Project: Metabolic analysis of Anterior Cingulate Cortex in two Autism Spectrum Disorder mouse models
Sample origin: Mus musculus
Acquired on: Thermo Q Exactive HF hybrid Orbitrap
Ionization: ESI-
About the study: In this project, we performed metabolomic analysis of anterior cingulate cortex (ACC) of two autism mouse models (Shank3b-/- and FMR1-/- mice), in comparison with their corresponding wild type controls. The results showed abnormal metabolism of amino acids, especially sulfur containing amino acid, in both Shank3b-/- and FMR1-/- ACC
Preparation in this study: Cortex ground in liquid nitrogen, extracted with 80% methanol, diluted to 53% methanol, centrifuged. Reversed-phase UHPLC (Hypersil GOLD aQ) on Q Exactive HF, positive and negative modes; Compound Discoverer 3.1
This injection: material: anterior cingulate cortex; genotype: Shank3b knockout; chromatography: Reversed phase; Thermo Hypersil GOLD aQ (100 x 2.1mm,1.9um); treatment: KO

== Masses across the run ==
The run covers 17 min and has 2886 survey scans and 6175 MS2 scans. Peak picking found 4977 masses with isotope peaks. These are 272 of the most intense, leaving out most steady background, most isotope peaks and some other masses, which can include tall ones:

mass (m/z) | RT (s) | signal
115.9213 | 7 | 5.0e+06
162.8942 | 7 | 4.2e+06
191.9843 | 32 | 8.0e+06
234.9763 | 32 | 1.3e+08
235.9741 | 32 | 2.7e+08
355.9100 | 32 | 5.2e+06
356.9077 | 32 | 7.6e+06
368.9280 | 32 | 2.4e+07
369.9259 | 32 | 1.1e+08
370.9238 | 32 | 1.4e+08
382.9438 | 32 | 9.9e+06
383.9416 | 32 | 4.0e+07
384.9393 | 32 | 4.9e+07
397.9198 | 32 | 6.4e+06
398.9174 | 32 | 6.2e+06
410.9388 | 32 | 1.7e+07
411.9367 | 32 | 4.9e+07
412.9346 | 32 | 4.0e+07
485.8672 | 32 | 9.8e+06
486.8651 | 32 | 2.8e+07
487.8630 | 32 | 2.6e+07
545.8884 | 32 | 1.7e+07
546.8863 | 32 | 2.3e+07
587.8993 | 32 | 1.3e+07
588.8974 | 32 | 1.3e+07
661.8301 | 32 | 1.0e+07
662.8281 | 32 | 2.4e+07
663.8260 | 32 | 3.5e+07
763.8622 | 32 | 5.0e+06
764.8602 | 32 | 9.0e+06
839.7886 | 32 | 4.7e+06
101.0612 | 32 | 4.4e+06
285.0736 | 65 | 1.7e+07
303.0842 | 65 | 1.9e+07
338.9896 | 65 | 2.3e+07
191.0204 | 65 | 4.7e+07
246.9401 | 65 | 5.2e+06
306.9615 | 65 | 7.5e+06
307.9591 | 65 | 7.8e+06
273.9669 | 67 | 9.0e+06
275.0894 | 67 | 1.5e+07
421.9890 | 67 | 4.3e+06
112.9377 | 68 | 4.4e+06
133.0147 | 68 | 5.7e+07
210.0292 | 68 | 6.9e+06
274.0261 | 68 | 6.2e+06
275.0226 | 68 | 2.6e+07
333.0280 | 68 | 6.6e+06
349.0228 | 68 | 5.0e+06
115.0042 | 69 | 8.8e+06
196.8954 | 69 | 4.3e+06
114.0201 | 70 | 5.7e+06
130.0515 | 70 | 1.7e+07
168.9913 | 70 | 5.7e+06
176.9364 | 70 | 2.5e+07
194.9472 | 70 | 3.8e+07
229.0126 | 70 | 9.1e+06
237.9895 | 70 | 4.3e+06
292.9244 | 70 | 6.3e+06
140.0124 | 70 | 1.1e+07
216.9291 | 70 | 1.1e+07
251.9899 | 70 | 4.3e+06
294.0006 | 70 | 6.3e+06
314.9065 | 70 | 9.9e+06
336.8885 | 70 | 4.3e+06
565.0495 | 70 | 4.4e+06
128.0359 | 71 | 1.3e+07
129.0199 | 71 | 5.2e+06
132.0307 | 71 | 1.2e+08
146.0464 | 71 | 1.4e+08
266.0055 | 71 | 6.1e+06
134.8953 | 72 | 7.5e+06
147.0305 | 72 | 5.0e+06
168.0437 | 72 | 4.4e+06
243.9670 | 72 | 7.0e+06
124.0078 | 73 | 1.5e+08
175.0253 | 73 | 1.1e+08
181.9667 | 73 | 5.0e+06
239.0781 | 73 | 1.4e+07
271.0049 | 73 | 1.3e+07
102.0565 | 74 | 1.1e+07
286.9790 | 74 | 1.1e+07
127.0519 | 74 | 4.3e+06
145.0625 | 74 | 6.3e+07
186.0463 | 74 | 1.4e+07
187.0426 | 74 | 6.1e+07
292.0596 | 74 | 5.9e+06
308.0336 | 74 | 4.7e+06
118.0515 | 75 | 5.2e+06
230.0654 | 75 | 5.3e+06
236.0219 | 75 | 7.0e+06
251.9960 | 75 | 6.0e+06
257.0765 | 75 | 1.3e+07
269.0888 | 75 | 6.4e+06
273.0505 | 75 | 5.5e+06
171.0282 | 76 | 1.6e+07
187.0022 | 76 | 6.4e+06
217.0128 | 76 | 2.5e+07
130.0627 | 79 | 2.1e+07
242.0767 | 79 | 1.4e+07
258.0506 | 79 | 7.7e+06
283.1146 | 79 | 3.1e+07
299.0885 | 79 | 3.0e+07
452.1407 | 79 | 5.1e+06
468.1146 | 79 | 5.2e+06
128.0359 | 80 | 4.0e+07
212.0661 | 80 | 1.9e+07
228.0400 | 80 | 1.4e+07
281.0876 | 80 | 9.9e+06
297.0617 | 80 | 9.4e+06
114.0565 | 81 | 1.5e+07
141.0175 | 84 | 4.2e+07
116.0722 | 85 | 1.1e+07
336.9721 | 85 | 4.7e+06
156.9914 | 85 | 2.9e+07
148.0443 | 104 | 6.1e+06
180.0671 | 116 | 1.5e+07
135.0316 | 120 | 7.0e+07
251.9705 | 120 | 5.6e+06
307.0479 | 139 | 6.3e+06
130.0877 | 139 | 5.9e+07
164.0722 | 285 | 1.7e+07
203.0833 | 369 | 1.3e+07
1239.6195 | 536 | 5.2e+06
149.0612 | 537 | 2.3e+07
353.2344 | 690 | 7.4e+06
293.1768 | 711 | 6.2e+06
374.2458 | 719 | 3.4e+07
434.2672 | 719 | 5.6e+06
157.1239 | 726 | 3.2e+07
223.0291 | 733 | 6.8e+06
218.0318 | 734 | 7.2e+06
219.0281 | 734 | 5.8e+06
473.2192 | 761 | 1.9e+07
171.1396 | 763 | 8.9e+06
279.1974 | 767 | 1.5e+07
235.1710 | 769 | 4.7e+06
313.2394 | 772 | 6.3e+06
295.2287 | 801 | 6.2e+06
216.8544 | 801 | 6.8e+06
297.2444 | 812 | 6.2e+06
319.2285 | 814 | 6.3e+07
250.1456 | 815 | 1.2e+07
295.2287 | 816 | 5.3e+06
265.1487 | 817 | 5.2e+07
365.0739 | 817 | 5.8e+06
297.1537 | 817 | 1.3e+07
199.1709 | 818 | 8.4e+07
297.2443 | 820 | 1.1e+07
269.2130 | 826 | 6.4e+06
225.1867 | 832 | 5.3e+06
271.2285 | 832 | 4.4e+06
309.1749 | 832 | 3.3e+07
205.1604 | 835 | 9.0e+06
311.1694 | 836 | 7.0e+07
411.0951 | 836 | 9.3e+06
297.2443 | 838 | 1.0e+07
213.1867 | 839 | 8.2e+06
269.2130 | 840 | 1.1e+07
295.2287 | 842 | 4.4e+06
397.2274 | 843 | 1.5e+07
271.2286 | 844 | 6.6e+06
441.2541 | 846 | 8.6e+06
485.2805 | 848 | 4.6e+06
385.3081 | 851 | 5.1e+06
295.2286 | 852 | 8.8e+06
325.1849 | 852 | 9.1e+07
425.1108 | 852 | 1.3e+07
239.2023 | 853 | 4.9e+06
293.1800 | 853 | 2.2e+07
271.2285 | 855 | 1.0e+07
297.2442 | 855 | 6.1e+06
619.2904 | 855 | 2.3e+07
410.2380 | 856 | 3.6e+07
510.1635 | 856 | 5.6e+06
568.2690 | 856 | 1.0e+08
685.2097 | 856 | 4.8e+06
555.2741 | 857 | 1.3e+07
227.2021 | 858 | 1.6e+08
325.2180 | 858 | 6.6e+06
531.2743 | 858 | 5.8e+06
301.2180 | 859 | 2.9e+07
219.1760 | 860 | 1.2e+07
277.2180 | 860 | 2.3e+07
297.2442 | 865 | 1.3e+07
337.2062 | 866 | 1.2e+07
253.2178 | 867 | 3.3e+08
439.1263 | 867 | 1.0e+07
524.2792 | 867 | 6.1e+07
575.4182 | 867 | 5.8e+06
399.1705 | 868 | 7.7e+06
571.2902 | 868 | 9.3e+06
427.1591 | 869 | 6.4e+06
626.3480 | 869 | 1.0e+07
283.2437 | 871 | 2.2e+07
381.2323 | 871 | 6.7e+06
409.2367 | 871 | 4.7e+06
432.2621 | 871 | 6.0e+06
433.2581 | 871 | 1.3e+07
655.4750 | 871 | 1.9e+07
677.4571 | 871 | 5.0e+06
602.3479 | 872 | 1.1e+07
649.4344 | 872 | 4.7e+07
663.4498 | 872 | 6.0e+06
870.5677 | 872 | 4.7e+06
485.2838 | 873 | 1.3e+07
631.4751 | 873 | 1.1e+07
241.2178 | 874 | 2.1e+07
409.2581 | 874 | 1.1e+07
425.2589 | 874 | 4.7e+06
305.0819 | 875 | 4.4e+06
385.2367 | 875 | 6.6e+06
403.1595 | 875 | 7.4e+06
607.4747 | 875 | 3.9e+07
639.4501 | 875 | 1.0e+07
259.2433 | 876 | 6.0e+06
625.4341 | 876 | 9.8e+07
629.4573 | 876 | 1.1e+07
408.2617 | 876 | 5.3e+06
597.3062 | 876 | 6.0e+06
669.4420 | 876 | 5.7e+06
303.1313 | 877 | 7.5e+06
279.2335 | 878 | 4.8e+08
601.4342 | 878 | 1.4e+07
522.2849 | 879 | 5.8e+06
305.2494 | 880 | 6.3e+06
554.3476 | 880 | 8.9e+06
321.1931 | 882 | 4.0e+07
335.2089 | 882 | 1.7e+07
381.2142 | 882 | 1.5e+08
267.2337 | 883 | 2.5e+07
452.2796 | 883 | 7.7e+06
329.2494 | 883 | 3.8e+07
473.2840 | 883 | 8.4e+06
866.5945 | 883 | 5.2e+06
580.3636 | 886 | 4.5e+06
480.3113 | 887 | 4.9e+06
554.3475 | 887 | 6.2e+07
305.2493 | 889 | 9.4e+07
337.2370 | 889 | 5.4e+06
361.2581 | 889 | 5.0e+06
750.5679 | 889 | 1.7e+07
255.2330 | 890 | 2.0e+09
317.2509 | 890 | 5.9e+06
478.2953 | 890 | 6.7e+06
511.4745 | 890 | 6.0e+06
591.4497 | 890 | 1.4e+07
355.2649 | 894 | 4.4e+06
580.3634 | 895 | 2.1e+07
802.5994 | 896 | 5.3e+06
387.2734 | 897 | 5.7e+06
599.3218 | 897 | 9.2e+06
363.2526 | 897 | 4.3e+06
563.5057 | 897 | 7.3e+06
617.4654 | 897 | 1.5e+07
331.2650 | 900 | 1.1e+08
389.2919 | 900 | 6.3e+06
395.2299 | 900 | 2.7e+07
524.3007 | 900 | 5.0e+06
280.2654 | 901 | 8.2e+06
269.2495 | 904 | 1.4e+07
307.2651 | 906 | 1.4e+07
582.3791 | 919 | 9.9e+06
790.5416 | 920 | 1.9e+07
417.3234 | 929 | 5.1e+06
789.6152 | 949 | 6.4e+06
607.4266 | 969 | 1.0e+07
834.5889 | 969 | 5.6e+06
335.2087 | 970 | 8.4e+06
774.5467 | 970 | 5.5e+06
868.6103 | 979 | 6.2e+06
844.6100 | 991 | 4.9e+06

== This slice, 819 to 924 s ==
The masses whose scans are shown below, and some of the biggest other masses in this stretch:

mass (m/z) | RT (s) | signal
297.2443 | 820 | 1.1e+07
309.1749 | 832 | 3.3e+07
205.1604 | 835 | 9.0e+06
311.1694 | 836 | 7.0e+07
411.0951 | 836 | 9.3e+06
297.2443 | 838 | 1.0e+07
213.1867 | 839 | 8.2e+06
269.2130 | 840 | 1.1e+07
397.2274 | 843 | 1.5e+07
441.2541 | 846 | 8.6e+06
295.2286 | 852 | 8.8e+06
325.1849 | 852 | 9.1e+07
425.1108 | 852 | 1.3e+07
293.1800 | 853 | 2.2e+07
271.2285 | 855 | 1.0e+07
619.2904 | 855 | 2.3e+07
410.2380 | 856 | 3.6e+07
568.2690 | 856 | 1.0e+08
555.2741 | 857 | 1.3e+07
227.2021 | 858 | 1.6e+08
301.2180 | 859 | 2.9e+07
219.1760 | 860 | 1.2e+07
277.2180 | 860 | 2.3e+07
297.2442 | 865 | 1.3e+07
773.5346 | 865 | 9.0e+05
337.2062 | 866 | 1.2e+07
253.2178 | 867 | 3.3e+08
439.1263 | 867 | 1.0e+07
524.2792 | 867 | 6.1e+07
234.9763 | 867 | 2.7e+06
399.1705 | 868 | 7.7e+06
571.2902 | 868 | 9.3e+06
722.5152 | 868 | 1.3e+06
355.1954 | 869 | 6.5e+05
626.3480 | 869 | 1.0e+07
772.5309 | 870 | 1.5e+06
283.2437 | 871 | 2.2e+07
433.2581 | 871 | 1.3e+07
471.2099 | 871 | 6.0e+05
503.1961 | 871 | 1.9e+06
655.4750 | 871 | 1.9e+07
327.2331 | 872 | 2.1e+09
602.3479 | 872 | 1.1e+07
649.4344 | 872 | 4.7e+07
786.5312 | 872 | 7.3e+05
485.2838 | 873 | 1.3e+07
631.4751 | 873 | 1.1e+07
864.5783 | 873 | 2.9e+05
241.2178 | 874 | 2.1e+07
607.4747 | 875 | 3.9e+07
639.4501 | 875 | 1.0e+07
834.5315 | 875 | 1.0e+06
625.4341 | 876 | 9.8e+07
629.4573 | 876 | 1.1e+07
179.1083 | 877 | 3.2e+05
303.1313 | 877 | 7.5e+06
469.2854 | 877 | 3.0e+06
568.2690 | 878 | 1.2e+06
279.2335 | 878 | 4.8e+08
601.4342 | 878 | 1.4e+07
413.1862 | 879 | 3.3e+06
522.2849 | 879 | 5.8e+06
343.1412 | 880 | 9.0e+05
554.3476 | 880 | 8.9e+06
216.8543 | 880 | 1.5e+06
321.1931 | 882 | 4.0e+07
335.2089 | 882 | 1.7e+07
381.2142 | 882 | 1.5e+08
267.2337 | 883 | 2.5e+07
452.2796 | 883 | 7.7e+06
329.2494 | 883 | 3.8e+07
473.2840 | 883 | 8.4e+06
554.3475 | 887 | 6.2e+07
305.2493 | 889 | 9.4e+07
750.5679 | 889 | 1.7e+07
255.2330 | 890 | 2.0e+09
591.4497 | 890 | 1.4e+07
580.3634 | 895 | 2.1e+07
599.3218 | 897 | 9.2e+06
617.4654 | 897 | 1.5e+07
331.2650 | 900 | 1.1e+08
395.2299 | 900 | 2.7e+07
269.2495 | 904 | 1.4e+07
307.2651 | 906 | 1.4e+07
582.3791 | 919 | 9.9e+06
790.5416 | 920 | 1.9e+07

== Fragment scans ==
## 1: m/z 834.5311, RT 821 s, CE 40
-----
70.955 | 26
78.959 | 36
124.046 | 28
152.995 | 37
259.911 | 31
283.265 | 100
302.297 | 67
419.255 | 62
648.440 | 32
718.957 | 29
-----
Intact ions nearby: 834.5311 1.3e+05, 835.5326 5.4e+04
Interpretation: Fragments: 283.265 C18H35O2-, 78.959 O3P-. Likely formula C46H78NO10P ([M-H]-, ion C46H77NO10P-).

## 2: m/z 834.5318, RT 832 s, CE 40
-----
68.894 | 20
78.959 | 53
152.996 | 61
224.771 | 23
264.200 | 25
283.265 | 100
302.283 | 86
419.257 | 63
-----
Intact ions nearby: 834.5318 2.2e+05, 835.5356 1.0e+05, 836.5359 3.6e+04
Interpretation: Fragments: 419.257 C21H40O6P-, 283.265 C18H35O2-, 152.996 C3H6O5P-, 78.959 O3P-. Likely formula C46H78NO10P ([M-H]-, ion C46H77NO10P-). Confidence 0.97.

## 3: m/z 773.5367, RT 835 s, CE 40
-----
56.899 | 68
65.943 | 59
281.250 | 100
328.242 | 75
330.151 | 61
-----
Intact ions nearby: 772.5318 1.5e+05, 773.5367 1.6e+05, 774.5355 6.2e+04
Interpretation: Probably PE O-40:8, C45H76NO7P, as [M-H]-. What was isolated is the M+1 isotope of that ion. Confidence 0.75.

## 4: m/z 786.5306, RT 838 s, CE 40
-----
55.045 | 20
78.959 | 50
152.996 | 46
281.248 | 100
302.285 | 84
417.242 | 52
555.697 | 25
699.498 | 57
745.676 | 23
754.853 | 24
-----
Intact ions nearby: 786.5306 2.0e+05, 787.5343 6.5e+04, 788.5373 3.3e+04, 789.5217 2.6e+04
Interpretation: Peaks explained: 699.498 C39H72O8P-, 417.242 C21H38O6P-, 152.996 C3H6O5P-, 78.959 O3P-. phosphatidylserine; PS 18:1_18:1; C42H78NO10P; [M-H]-.

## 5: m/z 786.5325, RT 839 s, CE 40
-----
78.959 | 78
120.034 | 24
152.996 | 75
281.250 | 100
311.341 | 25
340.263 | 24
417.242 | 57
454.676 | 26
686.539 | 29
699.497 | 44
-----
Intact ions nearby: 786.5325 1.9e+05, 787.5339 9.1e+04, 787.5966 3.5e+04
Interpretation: Fragment formulas: 417.242 C21H38O6P-, 281.250 C18H33O2-, 152.996 C3H6O5P-, 78.959 O3P-. [M-H]- of PS 18:1_18:1, C42H78NO10P (rule-based lipid annotation).

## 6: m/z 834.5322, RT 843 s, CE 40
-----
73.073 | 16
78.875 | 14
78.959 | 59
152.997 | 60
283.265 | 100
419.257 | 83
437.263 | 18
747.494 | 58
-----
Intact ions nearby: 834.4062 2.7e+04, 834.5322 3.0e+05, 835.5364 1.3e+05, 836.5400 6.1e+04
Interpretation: Assigned product ions: 283.265 C18H35O2-, 152.997 C3H6O5P-, 78.959 O3P-. Likely formula C46H78NO10P ([M-H]-, ion C46H77NO10P-). Confidence 0.99.

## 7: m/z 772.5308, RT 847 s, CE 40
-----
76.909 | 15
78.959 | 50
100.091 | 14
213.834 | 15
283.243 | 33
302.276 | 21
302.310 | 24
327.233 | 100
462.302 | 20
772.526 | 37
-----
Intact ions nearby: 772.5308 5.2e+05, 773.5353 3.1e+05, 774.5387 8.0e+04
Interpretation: Peaks explained: 327.233 C22H31O2-, 283.243 C21H31-, 78.959 O3P-. Likely formula C45H76NO7P ([M-H]-, ion C45H75NO7P-). Confidence 0.90.

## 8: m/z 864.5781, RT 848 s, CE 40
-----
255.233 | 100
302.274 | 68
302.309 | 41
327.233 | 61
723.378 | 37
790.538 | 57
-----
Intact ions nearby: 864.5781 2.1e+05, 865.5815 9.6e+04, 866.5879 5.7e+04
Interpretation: Assigned product ions: 327.233 C22H31O2-, 255.233 C16H31O2-. Fragments are those of a phosphatidylcholine. Mass fits PC 16:0_22:6, C46H80NO8P, as [M+CH3COO]-.

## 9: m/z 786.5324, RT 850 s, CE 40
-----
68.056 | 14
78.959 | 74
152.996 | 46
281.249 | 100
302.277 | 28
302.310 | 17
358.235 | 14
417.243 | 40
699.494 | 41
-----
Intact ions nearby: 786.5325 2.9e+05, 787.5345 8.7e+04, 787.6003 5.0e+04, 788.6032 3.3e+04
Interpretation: Fragments: 281.249 C18H33O2-, 78.959 O3P-. Likely formula C42H78NO10P ([M-H]-, ion C42H77NO10P-). Confidence 0.97. Class: Glycerophospholipids.

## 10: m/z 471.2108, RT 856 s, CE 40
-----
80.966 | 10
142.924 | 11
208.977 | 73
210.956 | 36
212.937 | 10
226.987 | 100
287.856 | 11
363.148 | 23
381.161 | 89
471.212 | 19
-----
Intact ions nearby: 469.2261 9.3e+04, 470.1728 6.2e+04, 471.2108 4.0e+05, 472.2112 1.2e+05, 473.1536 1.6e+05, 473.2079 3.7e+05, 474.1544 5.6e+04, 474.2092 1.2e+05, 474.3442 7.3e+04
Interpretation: Formula candidates: C23H36ClN2O4S-, score 0.13.

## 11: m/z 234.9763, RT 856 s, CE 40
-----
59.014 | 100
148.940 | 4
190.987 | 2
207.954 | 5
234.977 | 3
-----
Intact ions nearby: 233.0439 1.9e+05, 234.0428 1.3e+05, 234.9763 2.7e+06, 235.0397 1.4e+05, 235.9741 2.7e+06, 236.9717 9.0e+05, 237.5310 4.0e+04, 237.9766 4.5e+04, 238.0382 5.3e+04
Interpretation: Formula candidates: C6H4ClN2O6-, score 0.27.

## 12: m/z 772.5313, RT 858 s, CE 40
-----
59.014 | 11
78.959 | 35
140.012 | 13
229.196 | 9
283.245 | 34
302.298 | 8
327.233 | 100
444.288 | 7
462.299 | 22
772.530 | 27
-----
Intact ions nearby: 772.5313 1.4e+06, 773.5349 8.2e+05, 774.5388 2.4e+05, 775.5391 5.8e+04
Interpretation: Assigned ions: 462.299 C23H45NO6P-, 327.233 C22H31O2-, 283.245 C21H31-, 78.959 O3P-. Likely formula C45H76NO7P ([M-H]-, ion C45H75NO7P-). Confidence 0.99. Class: Glycerophospholipids.

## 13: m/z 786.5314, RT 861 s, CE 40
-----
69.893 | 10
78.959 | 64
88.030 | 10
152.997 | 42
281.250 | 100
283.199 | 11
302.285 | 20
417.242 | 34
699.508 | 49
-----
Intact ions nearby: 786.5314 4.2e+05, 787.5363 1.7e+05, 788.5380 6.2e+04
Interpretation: Peaks explained: 417.242 C21H38O6P-, 281.250 C18H33O2-, 152.997 C3H6O5P-, 78.959 O3P-. Likely formula C42H78NO10P ([M-H]-, ion C42H77NO10P-). Confidence 0.98.

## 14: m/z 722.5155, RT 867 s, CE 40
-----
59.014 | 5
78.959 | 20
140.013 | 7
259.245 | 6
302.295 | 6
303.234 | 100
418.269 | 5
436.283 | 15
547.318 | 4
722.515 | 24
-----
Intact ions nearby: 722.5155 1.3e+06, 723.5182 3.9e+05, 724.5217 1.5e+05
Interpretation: Fragments: 303.234 C20H31O2-, 140.013 C2H7NO4P-, 78.959 O3P-. Likely formula C41H74NO7P ([M-H]-, ion C41H73NO7P-). Confidence 0.99.

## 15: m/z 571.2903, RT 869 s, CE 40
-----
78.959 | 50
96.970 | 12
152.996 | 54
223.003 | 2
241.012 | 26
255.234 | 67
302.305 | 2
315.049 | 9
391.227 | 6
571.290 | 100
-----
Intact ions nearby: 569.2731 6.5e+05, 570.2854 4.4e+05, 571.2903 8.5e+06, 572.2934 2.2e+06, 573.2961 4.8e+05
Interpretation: Assigned product ions: 315.049 C9H16O10P-, 255.234 C16H31O2-, 241.012 C6H10O8P-, 152.996 C3H6O5P-, 96.970 H2O4P-, 78.959 O3P-. lysophosphatidylinositol; LPI 16:0; C25H49O12P; [M-H]-. Branching and the place of the chain on the backbone are not determined.

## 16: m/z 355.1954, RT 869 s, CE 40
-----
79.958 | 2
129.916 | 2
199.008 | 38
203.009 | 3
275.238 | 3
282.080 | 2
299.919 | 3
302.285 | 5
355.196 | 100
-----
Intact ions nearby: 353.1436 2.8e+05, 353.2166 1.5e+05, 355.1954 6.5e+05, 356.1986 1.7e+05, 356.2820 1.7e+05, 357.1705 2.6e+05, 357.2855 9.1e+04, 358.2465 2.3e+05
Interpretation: Assigned ions: 275.238 C19H31O-, 199.008 C8H7O4S-. Likely formula C19H32O4S ([M-H]-, ion C19H31O4S-). Confidence 0.90.

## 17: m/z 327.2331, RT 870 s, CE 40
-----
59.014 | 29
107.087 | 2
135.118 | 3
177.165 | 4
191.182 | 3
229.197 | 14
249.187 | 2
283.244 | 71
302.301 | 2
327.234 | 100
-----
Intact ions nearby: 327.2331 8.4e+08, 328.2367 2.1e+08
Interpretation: Fragments: 283.244 C21H31-, 59.014 C2H3O2-. Ion formula C22H31O2-; adduct and structure open. Possibly formed in the source. Confidence 1.00.

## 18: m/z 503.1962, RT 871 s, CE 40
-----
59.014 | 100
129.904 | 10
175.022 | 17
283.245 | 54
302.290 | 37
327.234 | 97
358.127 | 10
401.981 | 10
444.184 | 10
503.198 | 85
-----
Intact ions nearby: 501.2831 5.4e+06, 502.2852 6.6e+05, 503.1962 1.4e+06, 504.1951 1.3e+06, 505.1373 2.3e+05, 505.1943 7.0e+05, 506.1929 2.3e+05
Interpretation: No confident match or formula.

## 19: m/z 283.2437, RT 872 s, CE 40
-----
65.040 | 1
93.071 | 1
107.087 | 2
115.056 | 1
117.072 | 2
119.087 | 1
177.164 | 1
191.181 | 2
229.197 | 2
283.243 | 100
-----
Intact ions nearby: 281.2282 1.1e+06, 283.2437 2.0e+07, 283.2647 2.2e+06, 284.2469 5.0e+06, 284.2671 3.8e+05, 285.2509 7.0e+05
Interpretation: Appears at about the same time as scan 17, whose fragments include this mass, so it may be a piece broken off in the ion source. Going by this scan only: Assigned product ions: 229.197 C17H25-, 191.181 C14H23-, 117.072 C9H9-, 107.087 C8H11-. Ion formula C21H31-; adduct and structure open. Possibly formed in the source. Confidence 0.96.

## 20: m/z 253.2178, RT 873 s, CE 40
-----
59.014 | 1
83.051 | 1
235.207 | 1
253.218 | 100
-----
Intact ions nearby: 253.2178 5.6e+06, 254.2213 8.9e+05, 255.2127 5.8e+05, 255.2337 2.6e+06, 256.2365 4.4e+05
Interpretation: Peaks explained: 235.207 C16H27O-, 59.014 C2H3O2-. Ion formula C16H29O2-; adduct and structure open. Possibly formed in the source. Confidence 1.00.

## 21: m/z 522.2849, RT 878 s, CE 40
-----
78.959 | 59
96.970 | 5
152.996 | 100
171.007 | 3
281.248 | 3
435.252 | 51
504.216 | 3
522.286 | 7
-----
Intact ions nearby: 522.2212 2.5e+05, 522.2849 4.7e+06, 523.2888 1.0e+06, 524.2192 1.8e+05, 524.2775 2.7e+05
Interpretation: Neutral losses: C3H5NO2 (a serine residue) to 435.252. Characteristic ions: 152.996 glycerophosphate minus water, 96.970 dihydrogen phosphate, 78.959 metaphosphate. [M-H]- of LPS 18:1, C24H46NO9P; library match, given at the level the spectrum supports.

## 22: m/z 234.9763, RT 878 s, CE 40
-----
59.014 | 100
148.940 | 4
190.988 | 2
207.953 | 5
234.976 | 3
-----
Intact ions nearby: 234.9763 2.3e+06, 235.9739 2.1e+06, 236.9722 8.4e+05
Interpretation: Formula candidates: C6H4ClN2O6-, score 0.23.

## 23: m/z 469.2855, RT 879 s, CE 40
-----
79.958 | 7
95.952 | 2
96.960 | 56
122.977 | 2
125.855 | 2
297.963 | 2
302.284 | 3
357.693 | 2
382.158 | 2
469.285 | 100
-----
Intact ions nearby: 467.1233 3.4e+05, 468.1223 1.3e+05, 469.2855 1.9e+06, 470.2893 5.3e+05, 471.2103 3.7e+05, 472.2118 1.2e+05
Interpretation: Likely formula C22H46O8S ([M-H]-, ion C22H45O8S-). Confidence 0.97.
Ranked candidates for C22H46O8S [M-H]-: CCCCCCCCCCCCCCOCCOCCOCCOCCOS(=O)(=O)O 0.51; not listed 0.49

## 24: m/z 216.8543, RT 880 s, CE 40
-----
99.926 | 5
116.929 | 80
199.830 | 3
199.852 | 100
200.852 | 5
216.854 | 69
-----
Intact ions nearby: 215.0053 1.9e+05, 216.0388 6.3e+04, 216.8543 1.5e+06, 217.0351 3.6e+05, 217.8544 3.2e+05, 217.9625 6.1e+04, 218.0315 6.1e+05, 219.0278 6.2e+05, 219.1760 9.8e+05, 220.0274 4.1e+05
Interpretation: Reads as inorganic or metal-containing ion. Confidence 0.80.

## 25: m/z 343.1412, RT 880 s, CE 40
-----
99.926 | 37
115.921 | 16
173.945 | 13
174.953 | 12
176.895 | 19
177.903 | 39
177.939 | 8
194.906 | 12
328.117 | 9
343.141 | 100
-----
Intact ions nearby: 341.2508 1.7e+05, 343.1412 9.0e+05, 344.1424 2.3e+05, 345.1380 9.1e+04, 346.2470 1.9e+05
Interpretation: Reads as metal adduct ion. Confidence 0.76.

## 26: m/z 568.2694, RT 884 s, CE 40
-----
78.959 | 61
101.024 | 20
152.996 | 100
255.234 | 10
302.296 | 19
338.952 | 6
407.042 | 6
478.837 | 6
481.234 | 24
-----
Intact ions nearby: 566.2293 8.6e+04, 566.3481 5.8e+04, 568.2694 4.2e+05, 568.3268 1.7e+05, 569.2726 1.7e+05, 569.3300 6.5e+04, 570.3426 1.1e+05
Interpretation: Probably LPS 22:6, C28H44NO9P, as [M-H]-. Confidence 0.84.

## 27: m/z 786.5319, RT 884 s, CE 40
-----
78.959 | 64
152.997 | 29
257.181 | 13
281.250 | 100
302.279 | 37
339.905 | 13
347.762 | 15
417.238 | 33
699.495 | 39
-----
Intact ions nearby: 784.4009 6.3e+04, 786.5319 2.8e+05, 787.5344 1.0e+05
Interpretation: Assigned product ions: 281.250 C18H33O2-, 152.997 C3H6O5P-, 78.959 O3P-. The fragments point to phosphatidylserine: PS 18:1_18:1, C42H78NO10P, [M-H]-.

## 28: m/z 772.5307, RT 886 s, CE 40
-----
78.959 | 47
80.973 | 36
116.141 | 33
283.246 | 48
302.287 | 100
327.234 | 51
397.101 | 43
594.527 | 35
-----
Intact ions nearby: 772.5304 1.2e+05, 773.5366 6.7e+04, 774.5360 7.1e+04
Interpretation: Peaks explained: 594.527 C40H68NO2-, 327.234 C22H31O2-, 302.287 C21H36N-, 78.959 O3P-. Tentatively the lipid PE O-40:8 (C45H76NO7P, [M-H]-). Confidence 0.60.

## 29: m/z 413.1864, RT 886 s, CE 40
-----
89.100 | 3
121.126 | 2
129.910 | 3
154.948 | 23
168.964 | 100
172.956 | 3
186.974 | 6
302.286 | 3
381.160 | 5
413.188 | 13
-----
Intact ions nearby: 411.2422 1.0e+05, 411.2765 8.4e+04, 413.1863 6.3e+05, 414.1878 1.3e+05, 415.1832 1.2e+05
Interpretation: Formula candidates: C17H33O9S-, score 0.17.

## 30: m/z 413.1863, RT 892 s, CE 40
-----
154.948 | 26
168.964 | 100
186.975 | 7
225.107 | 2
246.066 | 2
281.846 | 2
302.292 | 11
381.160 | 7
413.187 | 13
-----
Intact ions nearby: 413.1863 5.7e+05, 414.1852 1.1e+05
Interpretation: Formula candidates: C17H33O9S-, score 0.09.

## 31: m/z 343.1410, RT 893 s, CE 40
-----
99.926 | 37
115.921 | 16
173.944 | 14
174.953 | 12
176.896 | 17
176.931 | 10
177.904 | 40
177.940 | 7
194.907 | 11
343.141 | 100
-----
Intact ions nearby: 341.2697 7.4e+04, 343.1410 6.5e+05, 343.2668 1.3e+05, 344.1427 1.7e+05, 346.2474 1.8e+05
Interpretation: Reads as metal adduct ion. Confidence 0.76.

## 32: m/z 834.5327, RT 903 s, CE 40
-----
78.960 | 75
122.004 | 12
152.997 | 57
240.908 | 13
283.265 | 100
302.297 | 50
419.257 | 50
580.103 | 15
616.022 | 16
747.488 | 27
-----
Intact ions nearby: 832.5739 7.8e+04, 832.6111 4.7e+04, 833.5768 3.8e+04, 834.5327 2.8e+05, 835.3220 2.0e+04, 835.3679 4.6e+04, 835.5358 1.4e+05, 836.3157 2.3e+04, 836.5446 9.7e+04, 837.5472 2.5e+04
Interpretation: Tentatively the lipid PS 40:6 (C46H78NO10P, [M-H]-). This scan alone may not settle the call. Confidence 0.64.

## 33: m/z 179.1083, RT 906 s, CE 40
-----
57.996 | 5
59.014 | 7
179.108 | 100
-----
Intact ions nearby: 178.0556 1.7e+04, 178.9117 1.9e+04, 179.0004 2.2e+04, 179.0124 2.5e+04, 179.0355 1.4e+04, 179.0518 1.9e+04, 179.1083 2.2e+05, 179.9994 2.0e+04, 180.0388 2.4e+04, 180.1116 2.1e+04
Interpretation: Ion formula probably C11H15O2-. This scan alone may not settle the call. Confidence 0.79.

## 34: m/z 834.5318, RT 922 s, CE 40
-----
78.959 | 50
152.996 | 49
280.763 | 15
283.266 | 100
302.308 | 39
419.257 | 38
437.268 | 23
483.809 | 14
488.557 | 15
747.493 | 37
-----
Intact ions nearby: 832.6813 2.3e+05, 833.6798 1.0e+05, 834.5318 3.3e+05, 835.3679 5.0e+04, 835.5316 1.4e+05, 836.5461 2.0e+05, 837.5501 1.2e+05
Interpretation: Ion formula C46H77NO10P-; adduct and structure open.

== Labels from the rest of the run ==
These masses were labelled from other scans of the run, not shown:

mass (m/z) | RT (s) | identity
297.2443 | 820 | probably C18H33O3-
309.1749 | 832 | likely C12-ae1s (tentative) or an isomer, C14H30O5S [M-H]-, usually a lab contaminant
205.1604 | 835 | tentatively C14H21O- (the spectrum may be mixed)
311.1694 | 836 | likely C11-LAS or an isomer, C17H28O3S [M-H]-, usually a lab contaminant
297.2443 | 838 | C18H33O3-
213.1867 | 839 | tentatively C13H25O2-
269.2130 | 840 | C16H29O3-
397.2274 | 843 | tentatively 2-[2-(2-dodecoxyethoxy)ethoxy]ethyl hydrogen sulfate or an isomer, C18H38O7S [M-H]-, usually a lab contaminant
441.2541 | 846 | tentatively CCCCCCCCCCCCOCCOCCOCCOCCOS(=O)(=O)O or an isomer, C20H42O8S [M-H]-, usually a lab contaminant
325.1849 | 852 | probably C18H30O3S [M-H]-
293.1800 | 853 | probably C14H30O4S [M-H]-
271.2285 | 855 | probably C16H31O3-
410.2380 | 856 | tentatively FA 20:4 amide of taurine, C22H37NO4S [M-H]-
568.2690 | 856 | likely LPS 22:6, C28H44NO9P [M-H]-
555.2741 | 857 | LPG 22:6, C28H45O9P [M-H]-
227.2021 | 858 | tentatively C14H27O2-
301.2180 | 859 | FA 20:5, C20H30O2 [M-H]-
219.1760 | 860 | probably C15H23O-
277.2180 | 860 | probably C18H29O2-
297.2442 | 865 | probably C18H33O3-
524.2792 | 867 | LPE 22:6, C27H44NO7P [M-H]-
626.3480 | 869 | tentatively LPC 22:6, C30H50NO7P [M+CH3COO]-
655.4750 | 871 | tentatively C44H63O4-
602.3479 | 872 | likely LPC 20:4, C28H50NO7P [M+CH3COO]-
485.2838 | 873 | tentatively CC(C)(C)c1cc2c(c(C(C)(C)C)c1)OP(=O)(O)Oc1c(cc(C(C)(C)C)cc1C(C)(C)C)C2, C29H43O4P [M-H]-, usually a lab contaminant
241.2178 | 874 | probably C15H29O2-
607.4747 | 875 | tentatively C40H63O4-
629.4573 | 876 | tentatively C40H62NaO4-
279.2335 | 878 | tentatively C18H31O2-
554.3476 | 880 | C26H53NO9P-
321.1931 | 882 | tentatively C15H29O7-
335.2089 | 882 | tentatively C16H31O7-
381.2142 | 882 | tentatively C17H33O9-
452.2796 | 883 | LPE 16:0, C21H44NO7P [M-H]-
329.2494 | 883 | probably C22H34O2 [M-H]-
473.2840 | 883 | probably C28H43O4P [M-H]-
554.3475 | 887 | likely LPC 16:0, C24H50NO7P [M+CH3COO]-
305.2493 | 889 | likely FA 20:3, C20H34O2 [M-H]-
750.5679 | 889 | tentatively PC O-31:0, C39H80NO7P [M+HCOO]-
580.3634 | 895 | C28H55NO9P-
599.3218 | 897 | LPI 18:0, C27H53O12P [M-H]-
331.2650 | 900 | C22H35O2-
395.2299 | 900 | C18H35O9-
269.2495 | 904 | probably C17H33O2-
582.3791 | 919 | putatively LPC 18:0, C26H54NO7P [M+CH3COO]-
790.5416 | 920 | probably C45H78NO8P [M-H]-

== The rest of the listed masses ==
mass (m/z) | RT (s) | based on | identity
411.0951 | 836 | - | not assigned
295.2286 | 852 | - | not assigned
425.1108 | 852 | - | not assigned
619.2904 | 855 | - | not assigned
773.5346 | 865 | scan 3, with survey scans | probably an isotope peak of 772.5309
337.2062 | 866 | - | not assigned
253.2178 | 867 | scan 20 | C16H29O2-
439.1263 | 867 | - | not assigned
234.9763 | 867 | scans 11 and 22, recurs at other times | not assigned (perhaps background, or a peak's tail)
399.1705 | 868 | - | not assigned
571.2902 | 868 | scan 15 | LPI 16:0, C25H49O12P [M-H]-
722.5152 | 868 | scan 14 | probably C41H74NO7P [M-H]-
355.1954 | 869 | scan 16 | probably C19H32O4S [M-H]-
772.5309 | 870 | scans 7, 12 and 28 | tentatively PE O-40:8, C45H76NO7P [M-H]-
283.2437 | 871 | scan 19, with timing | C21H31-, probably an in-source fragment of the molecule that gives 327.2331 (C22H31O2-)
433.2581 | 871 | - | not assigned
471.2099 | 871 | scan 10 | not assigned
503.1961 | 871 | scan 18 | not assigned
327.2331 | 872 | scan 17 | C22H31O2-
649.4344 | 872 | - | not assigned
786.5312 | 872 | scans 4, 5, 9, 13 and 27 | PS 18:1_18:1, C42H78NO10P [M-H]-
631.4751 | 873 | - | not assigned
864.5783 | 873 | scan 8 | PC 16:0_22:6, C46H80NO8P [M+CH3COO]-
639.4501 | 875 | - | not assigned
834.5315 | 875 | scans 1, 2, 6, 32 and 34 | tentatively PS 40:6, C46H78NO10P [M-H]-
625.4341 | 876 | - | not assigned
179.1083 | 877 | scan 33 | tentatively C11H15O2-
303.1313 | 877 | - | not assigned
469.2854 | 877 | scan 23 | probably C22H46O8S [M-H]-
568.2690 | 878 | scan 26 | likely LPS 22:6, C28H44NO9P [M-H]-
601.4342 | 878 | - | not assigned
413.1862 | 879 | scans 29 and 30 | not assigned
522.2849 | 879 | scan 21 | putatively LPS 18:1, C24H46NO9P [M-H]-
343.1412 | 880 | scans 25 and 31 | probably a metal adduct ion
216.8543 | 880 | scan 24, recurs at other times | probably an inorganic or metal-containing ion (perhaps background, or a peak's tail)
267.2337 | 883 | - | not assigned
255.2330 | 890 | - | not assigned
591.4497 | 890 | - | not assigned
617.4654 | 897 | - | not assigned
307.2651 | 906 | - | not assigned